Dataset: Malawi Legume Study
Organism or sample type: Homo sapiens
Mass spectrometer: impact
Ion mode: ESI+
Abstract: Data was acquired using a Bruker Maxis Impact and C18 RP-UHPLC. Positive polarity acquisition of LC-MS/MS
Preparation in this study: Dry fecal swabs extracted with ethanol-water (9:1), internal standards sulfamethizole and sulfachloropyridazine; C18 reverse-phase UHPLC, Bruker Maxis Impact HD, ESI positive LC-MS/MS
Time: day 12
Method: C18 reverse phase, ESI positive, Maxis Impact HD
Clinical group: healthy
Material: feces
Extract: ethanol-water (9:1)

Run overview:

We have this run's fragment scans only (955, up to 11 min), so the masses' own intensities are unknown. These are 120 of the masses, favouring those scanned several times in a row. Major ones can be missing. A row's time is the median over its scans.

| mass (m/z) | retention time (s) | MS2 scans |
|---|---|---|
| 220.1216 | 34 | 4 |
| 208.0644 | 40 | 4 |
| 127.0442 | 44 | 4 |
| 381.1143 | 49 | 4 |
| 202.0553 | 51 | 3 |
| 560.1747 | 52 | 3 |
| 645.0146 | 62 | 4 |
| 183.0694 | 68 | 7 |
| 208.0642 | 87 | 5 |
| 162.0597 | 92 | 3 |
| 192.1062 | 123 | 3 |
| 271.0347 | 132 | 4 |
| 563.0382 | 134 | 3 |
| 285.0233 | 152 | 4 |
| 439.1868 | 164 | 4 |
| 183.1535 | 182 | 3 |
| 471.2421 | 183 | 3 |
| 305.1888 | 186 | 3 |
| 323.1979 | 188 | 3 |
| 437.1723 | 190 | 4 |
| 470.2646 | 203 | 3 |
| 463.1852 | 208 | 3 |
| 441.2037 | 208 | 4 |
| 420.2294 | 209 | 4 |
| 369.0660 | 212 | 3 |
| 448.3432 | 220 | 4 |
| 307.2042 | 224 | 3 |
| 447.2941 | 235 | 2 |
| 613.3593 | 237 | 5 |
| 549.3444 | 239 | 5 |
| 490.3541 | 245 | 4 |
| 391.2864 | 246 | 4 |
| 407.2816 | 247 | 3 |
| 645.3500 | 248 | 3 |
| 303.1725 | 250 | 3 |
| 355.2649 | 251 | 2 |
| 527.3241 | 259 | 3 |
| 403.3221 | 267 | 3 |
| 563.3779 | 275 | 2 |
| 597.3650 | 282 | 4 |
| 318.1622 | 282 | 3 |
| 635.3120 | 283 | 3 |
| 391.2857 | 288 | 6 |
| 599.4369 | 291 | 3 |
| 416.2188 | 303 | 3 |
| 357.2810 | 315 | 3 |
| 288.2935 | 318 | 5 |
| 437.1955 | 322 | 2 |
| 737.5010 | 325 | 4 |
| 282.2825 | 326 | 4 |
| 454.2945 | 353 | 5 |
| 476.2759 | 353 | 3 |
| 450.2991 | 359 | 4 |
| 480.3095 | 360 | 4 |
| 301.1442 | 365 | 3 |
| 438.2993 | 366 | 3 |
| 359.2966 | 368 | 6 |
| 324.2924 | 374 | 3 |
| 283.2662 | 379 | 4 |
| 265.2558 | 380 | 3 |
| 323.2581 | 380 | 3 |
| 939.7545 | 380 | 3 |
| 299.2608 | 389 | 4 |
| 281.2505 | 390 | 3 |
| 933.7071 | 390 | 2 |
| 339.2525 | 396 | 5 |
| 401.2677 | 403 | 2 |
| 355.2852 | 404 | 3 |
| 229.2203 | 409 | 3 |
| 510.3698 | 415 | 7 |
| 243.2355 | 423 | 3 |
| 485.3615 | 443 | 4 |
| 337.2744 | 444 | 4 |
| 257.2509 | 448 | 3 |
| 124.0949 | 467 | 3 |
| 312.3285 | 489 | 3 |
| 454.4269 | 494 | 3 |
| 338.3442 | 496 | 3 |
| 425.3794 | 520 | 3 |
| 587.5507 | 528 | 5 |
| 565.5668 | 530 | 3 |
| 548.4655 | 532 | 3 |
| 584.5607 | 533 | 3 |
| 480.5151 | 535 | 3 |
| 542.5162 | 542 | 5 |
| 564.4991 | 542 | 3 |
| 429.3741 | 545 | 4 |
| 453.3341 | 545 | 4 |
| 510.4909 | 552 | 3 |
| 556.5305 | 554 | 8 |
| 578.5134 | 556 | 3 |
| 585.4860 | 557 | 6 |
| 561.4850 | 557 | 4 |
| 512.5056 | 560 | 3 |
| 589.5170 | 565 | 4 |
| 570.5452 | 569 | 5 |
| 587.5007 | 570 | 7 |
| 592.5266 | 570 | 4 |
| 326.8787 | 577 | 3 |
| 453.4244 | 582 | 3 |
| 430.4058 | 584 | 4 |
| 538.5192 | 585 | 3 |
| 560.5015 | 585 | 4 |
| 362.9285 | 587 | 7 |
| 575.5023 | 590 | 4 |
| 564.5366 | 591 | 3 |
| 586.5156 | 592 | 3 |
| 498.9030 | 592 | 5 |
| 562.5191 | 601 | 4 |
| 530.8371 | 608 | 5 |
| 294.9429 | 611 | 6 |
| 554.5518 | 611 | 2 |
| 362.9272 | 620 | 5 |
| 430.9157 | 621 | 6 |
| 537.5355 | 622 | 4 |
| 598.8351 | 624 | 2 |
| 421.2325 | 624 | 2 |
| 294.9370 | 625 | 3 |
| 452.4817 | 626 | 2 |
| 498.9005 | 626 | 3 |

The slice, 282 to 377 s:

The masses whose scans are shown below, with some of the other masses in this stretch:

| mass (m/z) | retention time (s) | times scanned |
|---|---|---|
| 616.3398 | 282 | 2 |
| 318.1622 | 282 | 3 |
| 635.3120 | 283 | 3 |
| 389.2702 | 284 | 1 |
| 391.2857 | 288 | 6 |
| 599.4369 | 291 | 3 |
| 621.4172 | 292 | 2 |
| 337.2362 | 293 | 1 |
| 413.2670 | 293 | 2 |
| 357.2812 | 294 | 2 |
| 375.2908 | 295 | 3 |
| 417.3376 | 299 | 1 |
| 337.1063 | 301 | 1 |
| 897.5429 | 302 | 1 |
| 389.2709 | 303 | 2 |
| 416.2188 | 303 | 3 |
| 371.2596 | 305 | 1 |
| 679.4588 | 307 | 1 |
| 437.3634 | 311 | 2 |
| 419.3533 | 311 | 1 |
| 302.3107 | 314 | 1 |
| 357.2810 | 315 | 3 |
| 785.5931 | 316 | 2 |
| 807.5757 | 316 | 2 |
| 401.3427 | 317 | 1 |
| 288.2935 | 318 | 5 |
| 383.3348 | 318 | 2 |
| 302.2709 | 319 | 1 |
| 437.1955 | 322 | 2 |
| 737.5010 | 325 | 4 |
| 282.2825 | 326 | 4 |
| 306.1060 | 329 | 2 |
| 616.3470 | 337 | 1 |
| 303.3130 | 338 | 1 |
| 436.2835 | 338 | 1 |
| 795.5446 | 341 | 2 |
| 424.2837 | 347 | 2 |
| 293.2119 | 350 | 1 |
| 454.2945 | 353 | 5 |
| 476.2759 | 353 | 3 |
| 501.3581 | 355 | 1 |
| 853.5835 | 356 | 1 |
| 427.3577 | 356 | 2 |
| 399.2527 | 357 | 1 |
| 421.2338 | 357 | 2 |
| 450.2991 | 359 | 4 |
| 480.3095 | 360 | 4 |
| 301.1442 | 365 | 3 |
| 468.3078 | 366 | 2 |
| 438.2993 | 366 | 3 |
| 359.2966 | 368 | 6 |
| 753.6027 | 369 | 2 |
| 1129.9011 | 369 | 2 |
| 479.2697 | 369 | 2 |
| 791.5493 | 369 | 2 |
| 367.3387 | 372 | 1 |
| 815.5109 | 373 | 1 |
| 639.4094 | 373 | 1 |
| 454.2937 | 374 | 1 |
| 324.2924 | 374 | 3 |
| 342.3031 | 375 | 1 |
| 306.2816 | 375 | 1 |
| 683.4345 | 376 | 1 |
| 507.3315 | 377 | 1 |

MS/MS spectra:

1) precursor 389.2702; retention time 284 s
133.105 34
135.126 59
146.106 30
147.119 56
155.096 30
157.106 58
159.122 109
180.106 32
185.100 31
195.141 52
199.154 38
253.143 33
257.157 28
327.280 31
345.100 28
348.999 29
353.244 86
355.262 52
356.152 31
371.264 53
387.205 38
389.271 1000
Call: Ion formula probably C24H37O4+.

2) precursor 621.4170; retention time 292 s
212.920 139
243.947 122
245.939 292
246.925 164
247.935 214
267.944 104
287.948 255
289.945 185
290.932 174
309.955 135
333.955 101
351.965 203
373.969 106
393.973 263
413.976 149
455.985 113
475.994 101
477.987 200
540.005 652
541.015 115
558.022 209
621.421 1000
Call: The ion is C30H62NaO11+. Another ion of the same compound would help confirm this. Much of the strong signal is not assigned to this ion.

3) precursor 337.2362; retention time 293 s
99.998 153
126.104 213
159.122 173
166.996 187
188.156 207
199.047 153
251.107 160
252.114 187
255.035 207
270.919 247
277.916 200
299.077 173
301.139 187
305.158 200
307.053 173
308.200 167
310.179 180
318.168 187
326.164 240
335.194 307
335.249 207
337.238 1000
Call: Ion formula probably C20H33O4+. A better scan would help confirm this.

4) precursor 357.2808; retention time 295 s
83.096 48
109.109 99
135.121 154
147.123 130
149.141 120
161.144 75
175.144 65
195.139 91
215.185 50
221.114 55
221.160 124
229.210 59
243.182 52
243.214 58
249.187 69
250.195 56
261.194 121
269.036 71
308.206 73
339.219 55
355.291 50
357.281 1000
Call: The ion is C24H37O2+. A better scan would help confirm this.

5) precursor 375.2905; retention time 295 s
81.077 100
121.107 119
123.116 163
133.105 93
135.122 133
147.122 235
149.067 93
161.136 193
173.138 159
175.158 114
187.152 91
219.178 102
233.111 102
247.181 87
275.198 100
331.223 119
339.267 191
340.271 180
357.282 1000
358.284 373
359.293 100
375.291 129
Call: The ion is C24H39O3+.
Annotated peaks: 123.116 C9H15+; 339.267 C24H35O+ (loss of 2 H2O); 357.282 C24H37O2+ (loss of H2O); 375.291 C24H39O3+ precursor

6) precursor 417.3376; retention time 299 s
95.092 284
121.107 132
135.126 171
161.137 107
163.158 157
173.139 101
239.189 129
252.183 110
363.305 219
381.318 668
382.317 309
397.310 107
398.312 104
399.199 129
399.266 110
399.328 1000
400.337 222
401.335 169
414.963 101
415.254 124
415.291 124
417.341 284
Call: The ion is C27H45O3+.

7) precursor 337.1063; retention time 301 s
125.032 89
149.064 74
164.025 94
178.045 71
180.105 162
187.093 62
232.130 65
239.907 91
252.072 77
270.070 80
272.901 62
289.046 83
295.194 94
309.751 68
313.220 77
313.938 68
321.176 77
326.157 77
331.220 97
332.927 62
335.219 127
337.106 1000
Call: Ion formula probably C20H17O5+. A better scan would help confirm this.

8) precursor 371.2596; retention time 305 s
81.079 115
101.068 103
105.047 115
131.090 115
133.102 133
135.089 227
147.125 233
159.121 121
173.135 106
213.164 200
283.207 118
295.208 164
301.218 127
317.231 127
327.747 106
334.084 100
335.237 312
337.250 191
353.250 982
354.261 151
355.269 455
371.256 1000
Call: The ion is C24H35O3+.

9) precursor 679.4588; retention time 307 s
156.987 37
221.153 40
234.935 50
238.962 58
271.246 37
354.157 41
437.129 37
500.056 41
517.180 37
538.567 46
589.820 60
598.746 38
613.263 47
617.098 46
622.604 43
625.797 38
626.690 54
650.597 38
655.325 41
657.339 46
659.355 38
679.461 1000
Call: Ion formula probably C33H68NaO12+. Another ion of the same compound would help confirm this.

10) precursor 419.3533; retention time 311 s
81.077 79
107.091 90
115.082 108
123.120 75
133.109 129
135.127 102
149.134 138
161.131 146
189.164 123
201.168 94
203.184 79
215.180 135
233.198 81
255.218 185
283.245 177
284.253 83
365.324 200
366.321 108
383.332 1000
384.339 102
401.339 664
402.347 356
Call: The ion is C27H47O3+. Likely class: Steroids and steroid derivatives.
Annotated peaks: 161.131 C12H17+; 189.164 C14H21+; 215.180 C16H23+; 383.332 C27H43O+ (loss of 2 H2O); 401.339 C27H45O2+ (loss of H2O)
Chance of each structure for C27H46O3 [M+H]+: 7alpha,25-dihydroxycholesterol, CC(CCCC(C)(C)O)C1CCC2C3C(O)C=C4CC(O)CCC4(C)C3CCC12C (0.21); Secosterol-B, CC(C)CCCC(C)C1CCC2C3C(CCC12C)C1(C)CCC(O)CC1(O)C3C=O (0.06); CC(C)CCCC(C)C1CCC2C3C(C)CC(=O)C(C)(CCC(=O)O)C3CCC12C (0.04); not listed (0.69)

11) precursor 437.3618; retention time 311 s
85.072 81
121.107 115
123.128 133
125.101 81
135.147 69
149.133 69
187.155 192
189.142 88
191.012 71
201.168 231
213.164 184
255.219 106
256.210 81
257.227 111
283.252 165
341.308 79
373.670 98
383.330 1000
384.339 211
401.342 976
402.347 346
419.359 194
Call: The ion is C27H49O4+.
Annotated peaks: 149.133 C11H17+; 213.164 C16H21+; 383.330 C27H43O+ (loss of 3 H2O); 401.342 C27H45O2+ (loss of 2 H2O)
Chance of each structure for C27H48O4 [M+H]+: 5beta-cholestane-3alpha,7alpha,12alpha,26-tetrol, CC(CO)CCCC(C)C1CCC2C3C(O)CC4CC(O)CCC4(C)C3CC(O)C12C (0.07); Certonardosterol F, CC(C)C(O)CCC(C)C1CC(O)C2C3CC(O)C4CC(O)CCC4(C)C3CCC12C (0.03); not listed (0.90)

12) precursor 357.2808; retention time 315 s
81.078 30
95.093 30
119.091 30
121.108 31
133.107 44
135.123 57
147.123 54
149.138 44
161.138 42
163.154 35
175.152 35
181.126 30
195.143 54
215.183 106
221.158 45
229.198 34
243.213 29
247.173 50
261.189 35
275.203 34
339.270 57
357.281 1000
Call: Ion formula probably C24H37O2+.

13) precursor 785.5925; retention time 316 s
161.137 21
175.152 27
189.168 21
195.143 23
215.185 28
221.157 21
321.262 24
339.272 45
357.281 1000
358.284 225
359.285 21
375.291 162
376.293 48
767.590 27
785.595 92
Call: The ion is C48H81O8+. A better scan would help confirm this.
Annotated peaks: 357.281 C24H37O2+; 375.291 C24H39O3+; 785.595 C48H81O8+ precursor

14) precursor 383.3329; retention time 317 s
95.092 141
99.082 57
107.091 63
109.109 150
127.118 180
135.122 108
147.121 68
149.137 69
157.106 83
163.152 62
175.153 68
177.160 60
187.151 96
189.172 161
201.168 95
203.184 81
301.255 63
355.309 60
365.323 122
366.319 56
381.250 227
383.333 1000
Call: The ion is C27H43O+. A better scan would help confirm this.

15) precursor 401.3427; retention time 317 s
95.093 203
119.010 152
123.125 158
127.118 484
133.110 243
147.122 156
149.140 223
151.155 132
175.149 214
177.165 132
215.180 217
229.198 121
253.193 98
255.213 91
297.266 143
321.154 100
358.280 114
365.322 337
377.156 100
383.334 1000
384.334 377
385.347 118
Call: The ion is C27H45O2+. Much of the strong signal is not assigned to this ion.

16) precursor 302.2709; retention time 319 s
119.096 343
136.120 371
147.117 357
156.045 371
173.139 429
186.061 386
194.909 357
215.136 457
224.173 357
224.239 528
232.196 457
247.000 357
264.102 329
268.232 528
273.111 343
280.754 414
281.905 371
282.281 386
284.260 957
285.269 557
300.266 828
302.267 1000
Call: Ion formula probably C17H36NO3+.

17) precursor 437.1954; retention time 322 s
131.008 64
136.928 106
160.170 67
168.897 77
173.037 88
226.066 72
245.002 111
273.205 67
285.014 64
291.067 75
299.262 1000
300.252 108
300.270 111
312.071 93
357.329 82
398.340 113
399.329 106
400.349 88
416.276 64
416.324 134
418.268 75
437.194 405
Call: Ion formula probably C24H30NaO6+. A better scan would help confirm this. Much of the strong signal is not assigned to this ion.

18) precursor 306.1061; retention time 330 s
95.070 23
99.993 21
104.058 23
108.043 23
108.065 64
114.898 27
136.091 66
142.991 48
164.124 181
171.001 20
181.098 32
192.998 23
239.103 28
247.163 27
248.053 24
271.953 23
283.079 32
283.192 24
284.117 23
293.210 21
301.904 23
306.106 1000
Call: The ion is C11H21N3O3PS+. A better scan would help confirm this.

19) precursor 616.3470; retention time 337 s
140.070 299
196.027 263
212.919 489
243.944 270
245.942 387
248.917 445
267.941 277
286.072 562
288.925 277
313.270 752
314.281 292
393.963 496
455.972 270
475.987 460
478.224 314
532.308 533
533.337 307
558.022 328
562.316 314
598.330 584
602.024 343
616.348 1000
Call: Ion formula probably C27H55NO12P+. A better scan would help confirm this. Much of the strong signal is not assigned to this ion.

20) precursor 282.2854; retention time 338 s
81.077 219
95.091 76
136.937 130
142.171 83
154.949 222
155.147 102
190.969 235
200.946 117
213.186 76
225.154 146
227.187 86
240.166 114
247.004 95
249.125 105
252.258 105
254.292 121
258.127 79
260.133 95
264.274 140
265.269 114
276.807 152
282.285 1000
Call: Precursor loses H2O to 264.274. No formula scored well. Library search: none.

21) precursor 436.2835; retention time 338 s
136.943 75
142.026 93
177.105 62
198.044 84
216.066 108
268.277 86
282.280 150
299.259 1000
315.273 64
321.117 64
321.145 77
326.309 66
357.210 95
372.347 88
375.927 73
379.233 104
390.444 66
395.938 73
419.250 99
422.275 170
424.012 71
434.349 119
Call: Ion formula probably C21H43NO6P+. A better scan would help confirm this.
Annotated peaks: 142.026 C2H9NO4P+; 282.280 C18H36NO+; 299.259 C18H35O3+; 321.145 C14H26O6P+

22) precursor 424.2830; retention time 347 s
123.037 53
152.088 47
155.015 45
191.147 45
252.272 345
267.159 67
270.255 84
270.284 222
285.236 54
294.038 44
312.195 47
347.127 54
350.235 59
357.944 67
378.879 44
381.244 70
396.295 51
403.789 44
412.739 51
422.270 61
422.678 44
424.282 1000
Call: Ion formula probably C20H43NO6P+. A better scan would help confirm this.

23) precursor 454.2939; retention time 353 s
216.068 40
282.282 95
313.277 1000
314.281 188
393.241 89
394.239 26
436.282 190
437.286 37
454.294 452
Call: [M+H]+ of LPE 16:0, C21H44NO7P (rule-based lipid annotation). The spectrum gives chain length, not branching or attachment site.
Annotated peaks: 393.241 C19H38O6P+ (loss of C2H7NO); 436.282 C21H43NO6P+ (loss of H2O); 454.294 C21H45NO7P+ precursor

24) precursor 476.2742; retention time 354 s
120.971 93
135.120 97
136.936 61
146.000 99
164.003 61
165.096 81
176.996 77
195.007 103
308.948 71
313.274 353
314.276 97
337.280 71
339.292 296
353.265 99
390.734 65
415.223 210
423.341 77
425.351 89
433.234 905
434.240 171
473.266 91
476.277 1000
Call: Elutes with scan 23, and the two masses fit one molecule, C21H44NO7P, as [M+H]+ there and [M+Na]+ here. Likely the lipid LPE 16:0 (C21H44NO7P, [M+Na]+).
Annotated peaks: 146.000 C4H5NO3P+; 313.274 C19H37O3+; 353.265 C19H38NaO4+; 415.223 C19H37NaO6P+ (loss of C2H7NO); 433.234 C19H39NaO7P+ (loss of C2H5N); 476.277 C21H44NNaO7P+ precursor

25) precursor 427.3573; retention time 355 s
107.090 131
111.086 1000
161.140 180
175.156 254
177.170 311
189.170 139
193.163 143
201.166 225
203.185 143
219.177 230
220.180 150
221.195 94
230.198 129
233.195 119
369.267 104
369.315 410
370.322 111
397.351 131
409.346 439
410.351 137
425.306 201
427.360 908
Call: The ion is C29H47O2+. Much of the strong signal is not assigned to this ion.

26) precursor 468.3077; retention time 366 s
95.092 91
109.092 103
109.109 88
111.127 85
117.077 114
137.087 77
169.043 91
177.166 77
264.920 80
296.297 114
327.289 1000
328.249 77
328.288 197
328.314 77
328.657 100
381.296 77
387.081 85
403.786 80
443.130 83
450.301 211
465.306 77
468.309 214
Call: [M+H]+ of LPE 17:0, C22H46NO7P (rule-based lipid annotation). Branching and the place of the chain on the backbone are not determined.
Annotated peaks: 296.297 C19H38NO+; 327.289 C20H39O3+; 328.249 C18H34NO4+; 450.301 C22H45NO6P+ (loss of H2O); 468.309 C22H47NO7P+ precursor

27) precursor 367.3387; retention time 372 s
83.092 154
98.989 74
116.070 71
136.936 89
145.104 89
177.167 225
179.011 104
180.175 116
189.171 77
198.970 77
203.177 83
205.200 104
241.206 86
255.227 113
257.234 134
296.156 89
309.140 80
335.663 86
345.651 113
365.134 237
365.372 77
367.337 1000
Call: Ion formula probably C27H43+. A better scan would help confirm this.

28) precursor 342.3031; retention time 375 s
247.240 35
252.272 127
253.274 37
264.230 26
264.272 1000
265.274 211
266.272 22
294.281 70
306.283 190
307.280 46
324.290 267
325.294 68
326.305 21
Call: The ion is C20H40NO3+. A better scan would help confirm this. Much of the strong signal is not assigned to this ion.

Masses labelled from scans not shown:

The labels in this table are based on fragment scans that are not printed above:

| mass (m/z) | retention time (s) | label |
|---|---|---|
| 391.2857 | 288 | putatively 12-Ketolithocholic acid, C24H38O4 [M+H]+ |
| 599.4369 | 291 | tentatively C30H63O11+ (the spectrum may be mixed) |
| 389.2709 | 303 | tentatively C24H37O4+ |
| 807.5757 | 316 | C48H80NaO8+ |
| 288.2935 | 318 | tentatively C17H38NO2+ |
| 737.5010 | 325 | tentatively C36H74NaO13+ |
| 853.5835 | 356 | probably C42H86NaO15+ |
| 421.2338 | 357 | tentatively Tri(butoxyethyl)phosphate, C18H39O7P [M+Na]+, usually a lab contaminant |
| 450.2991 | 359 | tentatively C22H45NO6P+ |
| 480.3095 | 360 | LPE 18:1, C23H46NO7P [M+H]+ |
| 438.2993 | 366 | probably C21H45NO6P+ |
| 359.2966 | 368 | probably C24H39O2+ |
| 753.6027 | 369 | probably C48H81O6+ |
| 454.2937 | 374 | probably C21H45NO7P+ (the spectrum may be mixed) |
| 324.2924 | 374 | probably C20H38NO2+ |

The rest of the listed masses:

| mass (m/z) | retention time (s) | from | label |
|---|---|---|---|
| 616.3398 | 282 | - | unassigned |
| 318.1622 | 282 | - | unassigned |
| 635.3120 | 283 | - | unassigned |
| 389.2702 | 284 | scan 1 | tentatively C24H37O4+ |
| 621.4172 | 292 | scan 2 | probably C30H62NaO11+ (the spectrum may be mixed) |
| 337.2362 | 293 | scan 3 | tentatively C20H33O4+ |
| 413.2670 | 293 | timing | probably [M+Na]+ of the molecule that gives 391.2857 (putatively 12-Ketolithocholic acid) |
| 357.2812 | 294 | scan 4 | probably C24H37O2+ |
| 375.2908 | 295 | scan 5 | C24H39O3+ |
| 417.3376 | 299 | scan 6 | probably C27H45O3+ |
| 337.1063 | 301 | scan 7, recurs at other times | tentatively C20H17O5+ (perhaps background, or a peak's tail) |
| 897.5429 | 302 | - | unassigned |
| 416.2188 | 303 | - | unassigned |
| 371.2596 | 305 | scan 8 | probably C24H35O3+ |
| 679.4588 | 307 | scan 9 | tentatively C33H68NaO12+ |
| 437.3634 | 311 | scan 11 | C27H49O4+ |
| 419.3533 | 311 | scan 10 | C27H47O3+ |
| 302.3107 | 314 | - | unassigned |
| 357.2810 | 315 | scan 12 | tentatively C24H37O2+ |
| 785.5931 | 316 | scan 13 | probably C48H81O8+ |
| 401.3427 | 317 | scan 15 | probably C27H45O2+ (the spectrum may be mixed) |
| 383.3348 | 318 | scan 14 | probably C27H43O+ |
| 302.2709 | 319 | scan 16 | tentatively C17H36NO3+ |
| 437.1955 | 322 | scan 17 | tentatively C24H30NaO6+ (the spectrum may be mixed) |
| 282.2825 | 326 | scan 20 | unassigned |
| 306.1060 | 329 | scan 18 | probably C11H21N3O3PS+ |
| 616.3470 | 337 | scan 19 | tentatively C27H55NO12P+ (the spectrum may be mixed) |
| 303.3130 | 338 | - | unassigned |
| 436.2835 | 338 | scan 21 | tentatively C21H43NO6P+ |
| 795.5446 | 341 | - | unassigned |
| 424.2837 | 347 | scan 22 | tentatively C20H43NO6P+ |
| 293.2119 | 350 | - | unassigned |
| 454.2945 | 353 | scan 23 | LPE 16:0, C21H44NO7P [M+H]+ |
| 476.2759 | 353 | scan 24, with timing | probably [M+Na]+ of the molecule that gives 454.2945 (LPE 16:0) |
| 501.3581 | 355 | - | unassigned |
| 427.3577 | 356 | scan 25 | probably C29H47O2+ (the spectrum may be mixed) |
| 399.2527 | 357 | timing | probably [M+H]+ of the molecule that gives 421.2338 (tentatively Tri(butoxyethyl)phosphate), usually a lab contaminant |
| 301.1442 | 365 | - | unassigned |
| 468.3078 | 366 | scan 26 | LPE 17:0, C22H46NO7P [M+H]+ |
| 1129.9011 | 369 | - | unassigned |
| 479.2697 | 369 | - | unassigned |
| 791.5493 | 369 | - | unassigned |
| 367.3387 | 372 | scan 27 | tentatively C27H43+ |
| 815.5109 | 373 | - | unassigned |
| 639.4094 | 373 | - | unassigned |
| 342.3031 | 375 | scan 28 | probably C20H40NO3+ (the spectrum may be mixed) |
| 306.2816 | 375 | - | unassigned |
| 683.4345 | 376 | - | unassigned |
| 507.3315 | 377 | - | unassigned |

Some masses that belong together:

- At 288 s, 2 masses probably come from one molecule, putatively 12-Ketolithocholic acid (C24H38O4): 391.2857 [M+H]+ and 413.2670 [M+Na]+.
- At 353 s, 2 masses probably come from one molecule, LPE 16:0 (C21H44NO7P): 454.2945 [M+H]+ and 476.2759 [M+Na]+.
- At 357 s, 2 masses probably come from one molecule, tentatively Tri(butoxyethyl)phosphate (C18H39O7P), usually a lab contaminant: 421.2338 [M+Na]+ and 399.2527 [M+H]+.